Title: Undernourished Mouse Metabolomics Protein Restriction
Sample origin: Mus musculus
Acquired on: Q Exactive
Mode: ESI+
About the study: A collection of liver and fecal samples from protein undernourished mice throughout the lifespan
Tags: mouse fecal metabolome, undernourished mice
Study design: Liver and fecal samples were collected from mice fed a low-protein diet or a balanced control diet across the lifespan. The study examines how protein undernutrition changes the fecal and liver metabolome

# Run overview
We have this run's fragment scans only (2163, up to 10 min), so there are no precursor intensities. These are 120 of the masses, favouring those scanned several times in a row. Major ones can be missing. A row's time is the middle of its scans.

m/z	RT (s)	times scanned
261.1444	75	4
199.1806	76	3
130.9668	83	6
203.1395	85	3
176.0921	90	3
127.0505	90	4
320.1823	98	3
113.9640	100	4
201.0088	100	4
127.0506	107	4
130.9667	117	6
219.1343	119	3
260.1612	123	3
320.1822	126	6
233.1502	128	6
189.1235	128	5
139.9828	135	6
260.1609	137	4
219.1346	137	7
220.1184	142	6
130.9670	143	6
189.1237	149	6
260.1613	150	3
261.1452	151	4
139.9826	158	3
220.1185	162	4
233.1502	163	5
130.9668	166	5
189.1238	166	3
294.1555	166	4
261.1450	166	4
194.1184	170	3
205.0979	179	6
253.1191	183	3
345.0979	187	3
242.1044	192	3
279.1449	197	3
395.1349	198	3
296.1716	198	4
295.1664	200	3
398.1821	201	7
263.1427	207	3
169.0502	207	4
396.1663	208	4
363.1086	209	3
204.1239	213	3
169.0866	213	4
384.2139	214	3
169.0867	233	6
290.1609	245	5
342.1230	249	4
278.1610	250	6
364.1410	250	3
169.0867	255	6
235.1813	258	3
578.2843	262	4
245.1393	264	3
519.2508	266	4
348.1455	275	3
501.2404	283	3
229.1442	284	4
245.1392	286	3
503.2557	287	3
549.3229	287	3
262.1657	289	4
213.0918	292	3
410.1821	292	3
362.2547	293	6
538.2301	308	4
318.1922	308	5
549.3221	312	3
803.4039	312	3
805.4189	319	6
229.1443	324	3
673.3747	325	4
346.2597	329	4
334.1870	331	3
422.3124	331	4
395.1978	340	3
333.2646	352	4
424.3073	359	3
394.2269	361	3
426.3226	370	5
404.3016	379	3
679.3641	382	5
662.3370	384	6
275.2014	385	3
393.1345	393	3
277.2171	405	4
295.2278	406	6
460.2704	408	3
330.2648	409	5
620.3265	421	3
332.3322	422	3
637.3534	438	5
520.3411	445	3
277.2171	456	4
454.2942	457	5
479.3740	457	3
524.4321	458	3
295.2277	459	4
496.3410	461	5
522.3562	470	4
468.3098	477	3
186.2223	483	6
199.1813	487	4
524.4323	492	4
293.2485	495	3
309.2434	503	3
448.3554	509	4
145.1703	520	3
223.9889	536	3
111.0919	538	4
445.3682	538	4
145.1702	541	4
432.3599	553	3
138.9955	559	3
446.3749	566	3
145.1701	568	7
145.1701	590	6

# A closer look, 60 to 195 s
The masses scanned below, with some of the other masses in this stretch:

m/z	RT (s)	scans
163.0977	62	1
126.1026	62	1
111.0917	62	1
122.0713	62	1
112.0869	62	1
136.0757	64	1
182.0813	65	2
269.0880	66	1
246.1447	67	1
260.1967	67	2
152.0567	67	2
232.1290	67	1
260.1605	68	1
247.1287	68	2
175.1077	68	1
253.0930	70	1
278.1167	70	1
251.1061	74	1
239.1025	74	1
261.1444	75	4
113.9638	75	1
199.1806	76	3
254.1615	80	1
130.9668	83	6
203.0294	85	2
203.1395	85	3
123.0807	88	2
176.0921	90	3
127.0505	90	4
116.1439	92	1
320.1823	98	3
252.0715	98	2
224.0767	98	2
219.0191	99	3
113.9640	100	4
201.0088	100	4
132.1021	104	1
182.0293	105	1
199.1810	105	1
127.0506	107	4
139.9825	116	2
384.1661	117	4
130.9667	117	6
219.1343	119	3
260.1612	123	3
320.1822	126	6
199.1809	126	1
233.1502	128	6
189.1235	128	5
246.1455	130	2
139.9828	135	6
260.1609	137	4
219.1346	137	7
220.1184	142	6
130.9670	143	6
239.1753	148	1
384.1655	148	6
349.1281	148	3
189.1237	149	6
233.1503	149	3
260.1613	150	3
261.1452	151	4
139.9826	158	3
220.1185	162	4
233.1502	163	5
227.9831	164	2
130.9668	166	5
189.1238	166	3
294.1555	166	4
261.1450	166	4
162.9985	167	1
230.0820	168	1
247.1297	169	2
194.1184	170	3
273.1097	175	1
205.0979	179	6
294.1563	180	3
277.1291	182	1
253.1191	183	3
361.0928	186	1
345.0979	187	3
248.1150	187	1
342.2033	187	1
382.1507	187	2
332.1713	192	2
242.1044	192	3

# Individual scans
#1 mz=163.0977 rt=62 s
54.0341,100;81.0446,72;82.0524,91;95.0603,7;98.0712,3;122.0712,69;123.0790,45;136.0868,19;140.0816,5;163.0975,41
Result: Composition C8H11N4+; not identified further. (p = 1.00).
Fragment ions: 163.0975 precursor; 136.0868 C7H10N3+; 123.0790 C6H9N3+•; 122.0712 C6H8N3+; 95.0603 C5H7N2+; 81.0446 C4H5N2+; 54.0341 C3H4N+

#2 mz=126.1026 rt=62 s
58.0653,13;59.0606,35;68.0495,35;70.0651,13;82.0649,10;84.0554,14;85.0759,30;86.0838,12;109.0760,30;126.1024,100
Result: Composition C6H12N3+; not identified further. (p = 1.00).
Fragment ions: 126.1024 precursor; 109.0760 C6H9N2+; 85.0759 C4H9N2+; 84.0554 C3H6N3+; 82.0649 C5H8N+; 70.0651 C4H8N+; 68.0495 C4H6N+; 59.0606 C2H7N2+; 58.0653 C3H8N+

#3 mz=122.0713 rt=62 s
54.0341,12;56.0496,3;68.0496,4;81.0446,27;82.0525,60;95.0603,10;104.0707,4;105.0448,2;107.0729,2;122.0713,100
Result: Composition C6H8N3+; not identified further. (p = 0.91).
Fragment ions: 122.0713 precursor; 95.0603 C5H7N2+; 81.0446 C4H5N2+; 68.0496 C4H6N+; 56.0496 C3H6N+; 54.0341 C3H4N+

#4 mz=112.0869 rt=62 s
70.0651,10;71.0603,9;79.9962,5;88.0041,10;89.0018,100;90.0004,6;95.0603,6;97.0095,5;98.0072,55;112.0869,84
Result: Likely formula C5H9N3 ([M+H]+, ion C5H10N3+). Some main peaks are unassigned, so the spectrum may be mixed.

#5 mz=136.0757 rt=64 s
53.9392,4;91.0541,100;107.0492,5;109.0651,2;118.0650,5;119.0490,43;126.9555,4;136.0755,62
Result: Composition C8H10NO+; not identified further. Possibly formed in the source. (p = 1.00).
Fragment ions: 136.0755 precursor; 119.0490 C8H7O+; 118.0650 C8H8N+; 107.0492 C7H7O+; 91.0541 C7H7+

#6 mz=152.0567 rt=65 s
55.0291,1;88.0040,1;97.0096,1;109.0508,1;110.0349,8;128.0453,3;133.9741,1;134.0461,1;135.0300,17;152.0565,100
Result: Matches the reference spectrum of guanine. Formula C5H5N5O, ion [M+H]+, structure c1(N)nc(O)c2[nH]cnc2n1. Isomers are not excluded. Compound class: Organoheterocyclic compounds > Imidazopyrimidines.
Fragment ions: 152.0565 precursor; 135.0300 C5H3N4O+; 134.0461 C5H4N5+; 110.0349 C4H4N3O+; 109.0508 C4H5N4+

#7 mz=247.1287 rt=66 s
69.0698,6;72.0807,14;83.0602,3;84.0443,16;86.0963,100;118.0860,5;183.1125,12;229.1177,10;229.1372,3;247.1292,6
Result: Likely formula C10H18N2O5 ([M+H]+, ion C10H19N2O5+). (p = 0.99).
Fragment ions: 247.1292 precursor; 183.1125 C9H15N2O2+; 118.0860 C5H12NO2+; 86.0963 C5H12N+; 84.0443 C4H6NO+; 72.0807 C4H10N+; 69.0698 C5H9+
Ranked candidates for C10H18N2O5 [M+H]+: 0.14 Ile-Asp, CCC(C)C(N)C(=O)NC(CC(=O)O)C(=O)O; 0.12 Leu-Asp, CC(C)CC(N)C(=O)NC(CC(=O)O)C(=O)O; 0.03 Asp-Ile, CCC(C)C(NC(=O)C(N)CC(=O)O)C(=O)O; 0.71 something else

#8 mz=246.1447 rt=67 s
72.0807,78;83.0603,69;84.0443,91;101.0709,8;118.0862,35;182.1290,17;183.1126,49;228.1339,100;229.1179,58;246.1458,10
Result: Likely formula C10H19N3O4 ([M+H]+, ion C10H20N3O4+). (p = 1.00). Class: Carboxylic acids and derivatives.
Fragment ions: 246.1458 precursor; 229.1179 C10H17N2O4+; 228.1339 C10H18N3O3+; 183.1126 C9H15N2O2+; 182.1290 C9H16N3O+; 118.0862 C5H12NO2+; 101.0709 C4H9N2O+; 84.0443 C4H6NO+; 83.0603 C4H7N2+; 72.0807 C4H10N+
Ranked candidates for C10H19N3O4 [M+H]+: 0.45 Glutaminyl-Valine, CC(C)C(NC(=O)C(N)CCC(N)=O)C(=O)O; 0.55 something else

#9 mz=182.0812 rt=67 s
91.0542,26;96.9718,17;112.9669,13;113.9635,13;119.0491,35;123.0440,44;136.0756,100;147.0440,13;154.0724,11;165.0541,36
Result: Tentatively Tyrosine, NC(Cc1ccc(O)cc1)C(=O)O (C9H11NO3, [M+H]+). A better scan would help confirm this. (p = 0.51).
Fragment ions: 165.0541 C9H9O3+; 147.0440 C9H7O2+; 136.0756 C8H10NO+; 123.0440 C7H7O2+; 119.0491 C8H7O+; 91.0542 C7H7+
Ranked candidates: 0.51 Tyrosine, NC(Cc1ccc(O)cc1)C(=O)O as [M+H]+; 0.03 3-Hydroxyphenylalanine, NC(Cc1cccc(O)c1)C(=O)O as [M+H]+; 0.03 3-(7-oxabicyclo[4.1.0]hepta-2,4-dien-3-yl)prop-2-enoic acid, O=C(O)C=CC1=CC2OC2C=C1 as [M+NH4]+; 0.43 something else

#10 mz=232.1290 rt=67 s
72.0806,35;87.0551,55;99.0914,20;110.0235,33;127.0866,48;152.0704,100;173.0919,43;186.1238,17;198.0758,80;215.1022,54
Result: Likely formula C9H17N3O4 ([M+H]+, ion C9H18N3O4+). (p = 0.99). Class: Carboxylic acids and derivatives.
Fragment ions: 215.1022 C9H15N2O4+; 186.1238 C8H16N3O2+; 173.0919 C7H13N2O3+; 152.0704 C8H10NO2+; 127.0866 C6H11N2O+; 110.0235 C5H4NO2+; 99.0914 C5H11N2+; 87.0551 C3H7N2O+; 72.0806 C4H10N+
Ranked candidates for C9H17N3O4 [M+H]+: 0.32 Asn-Val, CC(C)C(NC(=O)C(N)CC(N)=O)C(=O)O; 0.68 something else

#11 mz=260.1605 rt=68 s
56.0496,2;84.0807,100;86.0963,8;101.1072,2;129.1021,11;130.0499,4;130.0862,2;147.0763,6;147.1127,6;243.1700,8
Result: Likely formula C11H21N3O4 ([M+H]+, ion C11H22N3O4+). (p = 0.97).
Fragment ions: 147.1127 C6H15N2O2+; 147.0763 C5H11N2O3+; 130.0499 C5H8NO3+; 129.1021 C6H13N2O+; 86.0963 C5H12N+; 84.0807 C5H10N+

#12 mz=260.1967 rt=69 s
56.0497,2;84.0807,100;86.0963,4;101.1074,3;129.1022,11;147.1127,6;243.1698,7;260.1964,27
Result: [M+H]+ of H-Lys-Leu-OH (C12H25N3O3); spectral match. CC(C)CC(NC(=O)C(N)CCCCN)C(=O)O The spectrum does not separate it from Lysyl-Isoleucine (CCC(C)C(NC(=O)C(N)CCCCN)C(=O)O).
Fragment ions: 260.1964 precursor; 147.1127 C6H15N2O2+; 129.1022 C6H13N2O+; 101.1074 C5H13N2+; 86.0963 C5H12N+; 84.0807 C5H10N+; 56.0497 C3H6N+

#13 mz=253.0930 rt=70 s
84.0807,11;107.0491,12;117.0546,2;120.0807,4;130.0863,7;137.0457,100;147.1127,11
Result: Level 3: C10H12N4O4 | [M+H]+ | Deoxyinosine or isomer | O=c1nc[nH]c2c1ncn2C1CC(O)C(CO)O1.
Fragment ions: 137.0457 C5H5N4O+; 117.0546 C5H9O3+

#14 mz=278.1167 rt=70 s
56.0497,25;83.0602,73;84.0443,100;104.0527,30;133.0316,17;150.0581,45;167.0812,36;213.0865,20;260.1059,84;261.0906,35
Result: Likely formula C10H19N3O4S ([M+H]+, ion C10H20N3O4S+). (p = 0.99).
Fragment ions: 261.0906 C10H17N2O4S+; 260.1059 C10H18N3O3S+; 167.0812 C8H11N2O2+; 150.0581 C5H12NO2S+; 133.0316 C5H9O2S+; 104.0527 C4H10NS+; 84.0443 C4H6NO+; 83.0602 C4H7N2+; 56.0497 C3H6N+
Ranked candidates for C10H19N3O4S [M+H]+: 0.45 Gln-Met, CSCCC(NC(=O)C(N)CCC(N)=O)C(=O)O; 0.55 something else

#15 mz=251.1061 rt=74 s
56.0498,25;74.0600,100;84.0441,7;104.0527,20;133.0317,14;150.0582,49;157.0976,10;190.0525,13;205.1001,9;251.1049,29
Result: [M+H]+ of C9H18N2O4S. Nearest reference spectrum Thr-Met, CSCCC(NC(=O)C(N)C(C)O)C(=O)O; the fit is partial, so an isomer is as likely.
Fragment ions: 251.1049 precursor; 205.1001 C8H17N2O2S+; 157.0976 C7H13N2O2+; 150.0582 C5H12NO2S+; 133.0317 C5H9O2S+; 104.0527 C4H10NS+; 84.0441 C4H6NO+; 74.0600 C3H8NO+; 56.0498 C3H6N+

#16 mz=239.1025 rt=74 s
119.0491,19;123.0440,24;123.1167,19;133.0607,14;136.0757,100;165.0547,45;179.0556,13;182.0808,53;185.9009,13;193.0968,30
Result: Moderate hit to Gly-Tyr, NCC(=O)NC(Cc1ccc(O)cc1)C(=O)O; C11H14N2O4 as [M+H]+. The formula is firmer than the structure.
Fragment ions: 193.0968 C10H13N2O2+; 182.0808 C9H12NO3+; 165.0547 C9H9O3+; 136.0757 C8H10NO+; 123.0440 C7H7O2+; 119.0491 C8H7O+

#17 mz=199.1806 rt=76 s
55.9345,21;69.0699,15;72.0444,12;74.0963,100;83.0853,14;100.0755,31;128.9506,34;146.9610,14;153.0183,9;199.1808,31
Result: Likely formula C11H22N2O ([M+H]+, ion C11H23N2O+). (p = 0.95).
Fragment ions: 199.1808 precursor; 100.0755 C5H10NO+; 83.0853 C6H11+; 74.0963 C4H12N+; 72.0444 C3H6NO+; 69.0699 C5H9+
Ranked candidates for C11H22N2O [M+H]+: 0.31 3-cyclohexyl-1,1-diethylurea, CCN(CC)C(=O)NC1CCCCC1; 0.69 something else

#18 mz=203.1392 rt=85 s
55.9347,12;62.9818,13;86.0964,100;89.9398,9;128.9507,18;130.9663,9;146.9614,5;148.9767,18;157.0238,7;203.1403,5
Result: Likely formula C9H18N2O3 ([M+H]+, ion C9H19N2O3+). (p = 0.97). Class: Carboxylic acids and derivatives.
Fragment ions: 203.1403 precursor; 86.0964 C5H12N+
Ranked candidates for C9H18N2O3 [M+H]+: 0.16 Leu-ala, CC(C)CC(N)C(=O)NC(C)C(=O)O; 0.06 H-ile-ala-oh, CCC(C)C(N)C(=O)NC(C)C(=O)O; 0.78 something else

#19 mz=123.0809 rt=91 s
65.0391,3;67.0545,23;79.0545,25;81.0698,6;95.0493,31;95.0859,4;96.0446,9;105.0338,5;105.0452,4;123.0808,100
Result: Likely formula C8H10O ([M+H]+, ion C8H11O+). (p = 0.92).
Fragment ions: 123.0808 precursor; 95.0859 C7H11+; 95.0493 C6H7O+; 81.0698 C6H9+; 79.0545 C6H7+; 67.0545 C5H7+; 65.0391 C5H5+
Ranked candidates for C8H10O [M+H]+: 0.33 4-Ethylphenol, CCc1ccc(O)cc1; 0.05 2-Ethylphenol, CCc1ccccc1O; 0.05 3-Ethylphenol, CCc1cccc(O)c1; 0.57 something else

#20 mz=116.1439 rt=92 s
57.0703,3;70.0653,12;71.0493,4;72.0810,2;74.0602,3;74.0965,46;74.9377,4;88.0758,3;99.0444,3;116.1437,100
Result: Likely formula C7H17N ([M+H]+, ion C7H18N+). (p = 0.95). Class: Organonitrogen compounds.
Fragment ions: 116.1437 precursor; 74.0965 C4H12N+; 72.0810 C4H10N+; 57.0703 C4H9+
Ranked candidates for C7H17N [M+H]+: 0.09 N,N-diethylpropan-2-amine, CCN(CC)C(C)C; 0.08 N-methyl-N-propan-2-ylpropan-2-amine, CC(C)N(C)C(C)C; 0.06 CCCN(CC)CC; 0.04 methanidyl(dipropyl)azanium, [CH2-][NH+](CCC)CCC; 0.73 something else

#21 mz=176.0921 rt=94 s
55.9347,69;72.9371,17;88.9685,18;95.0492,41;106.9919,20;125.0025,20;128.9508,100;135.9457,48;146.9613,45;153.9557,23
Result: Tentative composition C7H14NO4+. Some main peaks are unassigned, so the spectrum may be mixed.

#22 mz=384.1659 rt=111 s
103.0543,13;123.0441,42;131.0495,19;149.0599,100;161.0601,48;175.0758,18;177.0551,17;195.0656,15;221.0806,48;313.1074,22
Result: Likely formula C18H22O8 ([M+NH4]+, ion C18H26NO8+). (p = 0.95).
Fragment ions: 313.1074 C18H17O5+; 221.0806 C12H13O4+; 195.0656 C10H11O4+; 177.0551 C10H9O3+; 175.0758 C11H11O2+; 161.0601 C10H9O2+; 149.0599 C9H9O2+; 131.0495 C9H7O+; 123.0441 C7H7O2+; 103.0543 C8H7+

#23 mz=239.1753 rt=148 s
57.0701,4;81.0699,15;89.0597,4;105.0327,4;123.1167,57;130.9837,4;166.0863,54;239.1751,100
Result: Tentatively 1-(2,2,6,6-tetramethylpiperidin-4-yl)pyrrolidine-2,5-dione, CC1(C)CC(N2C(=O)CCC2=O)CC(C)(C)N1 (C13H22N2O2, [M+H]+). (p = 0.52).
Fragment ions: 239.1751 precursor; 166.0863 C9H12NO2+; 123.1167 C9H15+; 81.0699 C6H9+; 57.0701 C4H9+
Ranked candidates for C13H22N2O2 [M+H]+: 0.52 1-(2,2,6,6-tetramethylpiperidin-4-yl)pyrrolidine-2,5-dione, CC1(C)CC(N2C(=O)CCC2=O)CC(C)(C)N1; 0.48 something else

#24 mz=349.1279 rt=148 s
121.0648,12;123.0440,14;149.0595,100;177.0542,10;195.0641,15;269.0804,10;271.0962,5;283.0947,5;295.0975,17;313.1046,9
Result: Likely formula C18H20O7 ([M+H]+, ion C18H21O7+). (p = 0.78).
Fragment ions: 295.0975 C18H15O4+; 271.0962 C16H15O4+; 269.0804 C16H13O4+; 177.0542 C10H9O3+; 149.0595 C9H9O2+; 123.0440 C7H7O2+; 121.0648 C8H9O+

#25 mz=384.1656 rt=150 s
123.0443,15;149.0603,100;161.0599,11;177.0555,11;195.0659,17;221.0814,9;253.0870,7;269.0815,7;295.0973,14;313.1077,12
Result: Likely formula C18H22O8 ([M+NH4]+, ion C18H26NO8+). (p = 0.98).
Fragment ions: 313.1077 C18H17O5+; 295.0973 C18H15O4+; 269.0815 C16H13O4+; 253.0870 C16H13O3+; 221.0814 C12H13O4+; 195.0659 C10H11O4+; 177.0555 C10H9O3+; 161.0599 C10H9O2+; 149.0603 C9H9O2+; 123.0443 C7H7O2+

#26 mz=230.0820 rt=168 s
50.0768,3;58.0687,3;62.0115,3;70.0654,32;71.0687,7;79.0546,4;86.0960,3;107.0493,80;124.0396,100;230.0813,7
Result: Likely formula C13H11NO3 ([M+H]+, ion C13H12NO3+). (p = 0.92).
Fragment ions: 230.0813 precursor; 124.0396 C6H6NO2+; 107.0493 C7H7O+; 79.0546 C6H7+
Ranked candidates for C13H11NO3 [M+H]+: 0.17 (2-hydroxyphenyl)methyl pyridine-3-carboxylate, O=C(OCc1ccccc1O)c1cccnc1; 0.83 something else

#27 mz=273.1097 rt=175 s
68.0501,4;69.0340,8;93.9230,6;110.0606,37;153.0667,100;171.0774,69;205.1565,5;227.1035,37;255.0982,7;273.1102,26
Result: Likely formula C11H16N2O6 ([M+H]+, ion C11H17N2O6+). (p = 0.94).
Fragment ions: 273.1102 precursor; 255.0982 C11H15N2O5+; 227.1035 C10H15N2O4+; 171.0774 C7H11N2O3+; 153.0667 C7H9N2O2+; 110.0606 C6H8NO+; 69.0340 C4H5O+; 68.0501 C4H6N+

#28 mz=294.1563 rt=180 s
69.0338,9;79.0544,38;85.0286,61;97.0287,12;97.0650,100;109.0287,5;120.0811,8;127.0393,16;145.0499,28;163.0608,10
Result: Likely formula C12H20O7 ([M+NH4]+, ion C12H24NO7+). (p = 0.99). Class: Organooxygen compounds.
Fragment ions: 163.0608 C6H11O5+; 145.0499 C6H9O4+; 127.0393 C6H7O3+; 109.0287 C6H5O2+; 97.0650 C6H9O+; 97.0287 C5H5O2+; 85.0286 C4H5O2+; 79.0544 C6H7+; 69.0338 C4H5O+
Ranked candidates for C12H20O7 [M+NH4]+: 0.07 O=C1CCC(OC2OC(CO)C(O)C(O)C2O)CC1; 0.06 OCC1OC(OC2CC=CCC2O)C(O)C(O)C1O (in silico); 0.87 something else

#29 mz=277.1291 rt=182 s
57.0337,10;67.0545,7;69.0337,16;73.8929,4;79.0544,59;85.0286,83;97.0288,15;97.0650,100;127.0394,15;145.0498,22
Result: Appears at about the same time as scan 28, and the two masses fit one molecule, C12H20O7, as [M+NH4]+ there and [M+H]+ here. So this ion is probably C12H21O7+.
Fragment ions: 145.0498 C6H9O4+; 127.0394 C6H7O3+; 97.0650 C6H9O+; 97.0288 C5H5O2+; 85.0286 C4H5O2+; 79.0544 C6H7+; 69.0337 C4H5O+; 67.0545 C5H7+; 57.0337 C3H5O+

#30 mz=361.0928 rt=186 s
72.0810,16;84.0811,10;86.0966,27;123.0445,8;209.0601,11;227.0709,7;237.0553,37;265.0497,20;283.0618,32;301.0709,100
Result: Precursor loses C2H4O2 to 301.0709. Small ions: 123.0445 C7H7O2+, 86.0966 C5H12N+, 84.0811 C5H10N+, 72.0810 C4H10N+. Commonly read as 86.0966 (leucine or isoleucine immonium), though other structures fit. No formula scored well. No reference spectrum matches.

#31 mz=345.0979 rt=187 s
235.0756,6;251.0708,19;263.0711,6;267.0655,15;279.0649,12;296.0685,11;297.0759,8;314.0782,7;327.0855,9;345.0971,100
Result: Ion C18H17O7+; neutral C18H16O7, RDBE 11; structure open.
Fragment ions: 345.0971 precursor; 314.0782 C17H14O6+•; 297.0759 C17H13O5+; 296.0685 C17H12O5+•; 279.0649 C17H11O4+; 267.0655 C16H11O4+; 263.0711 C17H11O3+; 251.0708 C16H11O3+; 235.0756 C16H11O2+

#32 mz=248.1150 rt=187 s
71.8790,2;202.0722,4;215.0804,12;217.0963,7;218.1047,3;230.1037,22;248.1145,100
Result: Likely formula C11H13N5O2 ([M+H]+, ion C11H14N5O2+). (p = 0.76).
Fragment ions: 248.1145 precursor; 230.1037 C11H12N5O+; 218.1047 C10H12N5O+; 217.0963 C10H11N5O+•; 215.0804 C10H9N5O+•; 202.0722 C9H8N5O+
Ranked candidates for C11H13N5O2 [M+H]+: 0.17 CC(CO)c1cn2c3nc[nH]c3c(=O)n(C)c2n1 (in silico); 0.83 something else

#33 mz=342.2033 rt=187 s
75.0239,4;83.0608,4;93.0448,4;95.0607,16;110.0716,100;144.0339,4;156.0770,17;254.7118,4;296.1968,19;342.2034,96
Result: Likely formula C16H27N3O5 ([M+H]+, ion C16H28N3O5+). (p = 0.87). Class: Carboxylic acids and derivatives.
Fragment ions: 342.2034 precursor; 296.1968 C15H26N3O3+; 156.0770 C6H10N3O2+; 110.0716 C5H8N3+; 95.0607 C5H7N2+
Ranked candidates for C16H27N3O5 [M+H]+: 0.16 O=C(CC(O)CCCCCCCO)NC(Cc1cnc[nH]1)C(=O)O (in silico); 0.84 something else

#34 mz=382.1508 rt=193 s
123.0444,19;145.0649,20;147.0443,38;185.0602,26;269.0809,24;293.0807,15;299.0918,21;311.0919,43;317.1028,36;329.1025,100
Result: Tentative composition C18H24NO8+. (p = 0.81).
Fragment ions: 329.1025 C18H17O6+; 317.1028 C17H17O6+; 311.0919 C18H15O5+; 299.0918 C17H15O5+; 293.0807 C18H13O4+; 269.0809 C16H13O4+; 185.0602 C12H9O2+; 147.0443 C9H7O2+; 145.0649 C10H9O+; 123.0444 C7H7O2+

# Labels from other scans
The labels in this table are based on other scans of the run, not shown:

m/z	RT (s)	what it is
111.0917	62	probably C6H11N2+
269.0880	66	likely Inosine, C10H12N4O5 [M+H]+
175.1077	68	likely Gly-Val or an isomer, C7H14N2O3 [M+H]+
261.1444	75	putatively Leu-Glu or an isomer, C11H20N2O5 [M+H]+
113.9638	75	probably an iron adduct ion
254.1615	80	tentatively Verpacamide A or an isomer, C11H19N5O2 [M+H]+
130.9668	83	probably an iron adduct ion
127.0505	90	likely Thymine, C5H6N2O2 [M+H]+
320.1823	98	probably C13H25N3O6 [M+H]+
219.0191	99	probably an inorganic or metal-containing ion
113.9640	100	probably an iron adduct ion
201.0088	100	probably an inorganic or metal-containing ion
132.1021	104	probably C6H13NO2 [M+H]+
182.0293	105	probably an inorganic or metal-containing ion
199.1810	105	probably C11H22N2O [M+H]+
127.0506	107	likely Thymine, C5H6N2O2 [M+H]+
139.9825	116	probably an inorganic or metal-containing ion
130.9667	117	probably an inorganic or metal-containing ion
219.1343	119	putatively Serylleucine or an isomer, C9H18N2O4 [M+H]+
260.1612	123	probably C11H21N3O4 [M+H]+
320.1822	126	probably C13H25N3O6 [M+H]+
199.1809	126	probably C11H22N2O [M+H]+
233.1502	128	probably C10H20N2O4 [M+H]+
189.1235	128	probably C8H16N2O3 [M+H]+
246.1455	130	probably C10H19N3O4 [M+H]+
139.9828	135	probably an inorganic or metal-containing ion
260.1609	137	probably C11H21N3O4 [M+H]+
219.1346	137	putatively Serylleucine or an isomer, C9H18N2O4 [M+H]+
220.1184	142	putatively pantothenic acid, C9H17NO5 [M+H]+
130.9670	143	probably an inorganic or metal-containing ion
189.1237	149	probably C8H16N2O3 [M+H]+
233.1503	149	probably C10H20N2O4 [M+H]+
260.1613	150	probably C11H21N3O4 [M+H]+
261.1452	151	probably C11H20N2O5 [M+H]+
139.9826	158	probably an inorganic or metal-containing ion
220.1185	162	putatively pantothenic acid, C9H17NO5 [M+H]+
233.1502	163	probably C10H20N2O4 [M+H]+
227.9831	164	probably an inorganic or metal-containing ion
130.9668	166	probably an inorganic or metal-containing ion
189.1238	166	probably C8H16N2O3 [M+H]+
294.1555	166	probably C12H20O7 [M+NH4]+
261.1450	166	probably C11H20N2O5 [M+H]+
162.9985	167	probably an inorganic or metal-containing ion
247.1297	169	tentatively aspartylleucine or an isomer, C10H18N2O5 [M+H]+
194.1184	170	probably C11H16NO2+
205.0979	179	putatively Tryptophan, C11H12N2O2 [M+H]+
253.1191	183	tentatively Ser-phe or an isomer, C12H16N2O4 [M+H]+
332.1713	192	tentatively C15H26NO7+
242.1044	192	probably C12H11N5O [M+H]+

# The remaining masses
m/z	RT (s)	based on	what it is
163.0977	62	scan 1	C8H11N4+
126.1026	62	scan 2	C6H12N3+
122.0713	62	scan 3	C6H8N3+
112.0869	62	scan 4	probably C5H9N3 [M+H]+ (the spectrum may be mixed)
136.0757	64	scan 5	C8H10NO+
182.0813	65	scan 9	tentatively Tyrosine, C9H11NO3 [M+H]+
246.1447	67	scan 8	probably C10H19N3O4 [M+H]+
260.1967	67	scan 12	putatively H-Lys-Leu-OH or an isomer, C12H25N3O3 [M+H]+
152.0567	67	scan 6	putatively guanine, C5H5N5O [M+H]+
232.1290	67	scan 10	probably C9H17N3O4 [M+H]+
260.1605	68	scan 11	probably C11H21N3O4 [M+H]+
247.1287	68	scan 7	probably C10H18N2O5 [M+H]+
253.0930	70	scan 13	tentatively Deoxyinosine or an isomer, C10H12N4O4 [M+H]+
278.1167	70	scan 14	probably C10H19N3O4S [M+H]+
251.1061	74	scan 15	tentatively Thr-Met or an isomer, C9H18N2O4S [M+H]+
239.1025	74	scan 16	tentatively Gly-Tyr or an isomer, C11H14N2O4 [M+H]+
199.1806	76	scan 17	probably C11H22N2O [M+H]+
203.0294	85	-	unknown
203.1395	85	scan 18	probably C9H18N2O3 [M+H]+
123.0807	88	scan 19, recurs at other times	probably C8H10O [M+H]+ (perhaps background, or a peak's tail)
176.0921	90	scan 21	tentatively C7H14NO4+ (the spectrum may be mixed)
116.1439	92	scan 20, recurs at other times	probably C7H17N [M+H]+ (perhaps background, or a peak's tail)
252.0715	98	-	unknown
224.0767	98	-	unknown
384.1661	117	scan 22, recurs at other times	probably C18H22O8 [M+NH4]+ (perhaps background, or a peak's tail)
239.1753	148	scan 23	tentatively 1-(2,2,6,6-tetramethylpiperidin-4-yl)pyrrolidine-2,5-dione, C13H22N2O2 [M+H]+, usually a lab contaminant
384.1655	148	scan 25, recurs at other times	probably C18H22O8 [M+NH4]+ (perhaps background, or a peak's tail)
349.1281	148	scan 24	probably C18H20O7 [M+H]+
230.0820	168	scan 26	probably C13H11NO3 [M+H]+
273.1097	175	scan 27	probably C11H16N2O6 [M+H]+
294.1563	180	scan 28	probably C12H20O7 [M+NH4]+
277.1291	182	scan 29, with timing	probably [M+H]+ of the molecule that gives 294.1563 (C12H20O7)
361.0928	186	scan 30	unknown
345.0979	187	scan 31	C18H17O7+
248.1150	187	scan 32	probably C11H13N5O2 [M+H]+
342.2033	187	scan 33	probably C16H27N3O5 [M+H]+
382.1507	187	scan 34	tentatively C18H24NO8+

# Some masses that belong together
- At 180 s, 2 masses probably come from one molecule, C12H20O7: 294.1563 [M+NH4]+ and 277.1291 [M+H]+.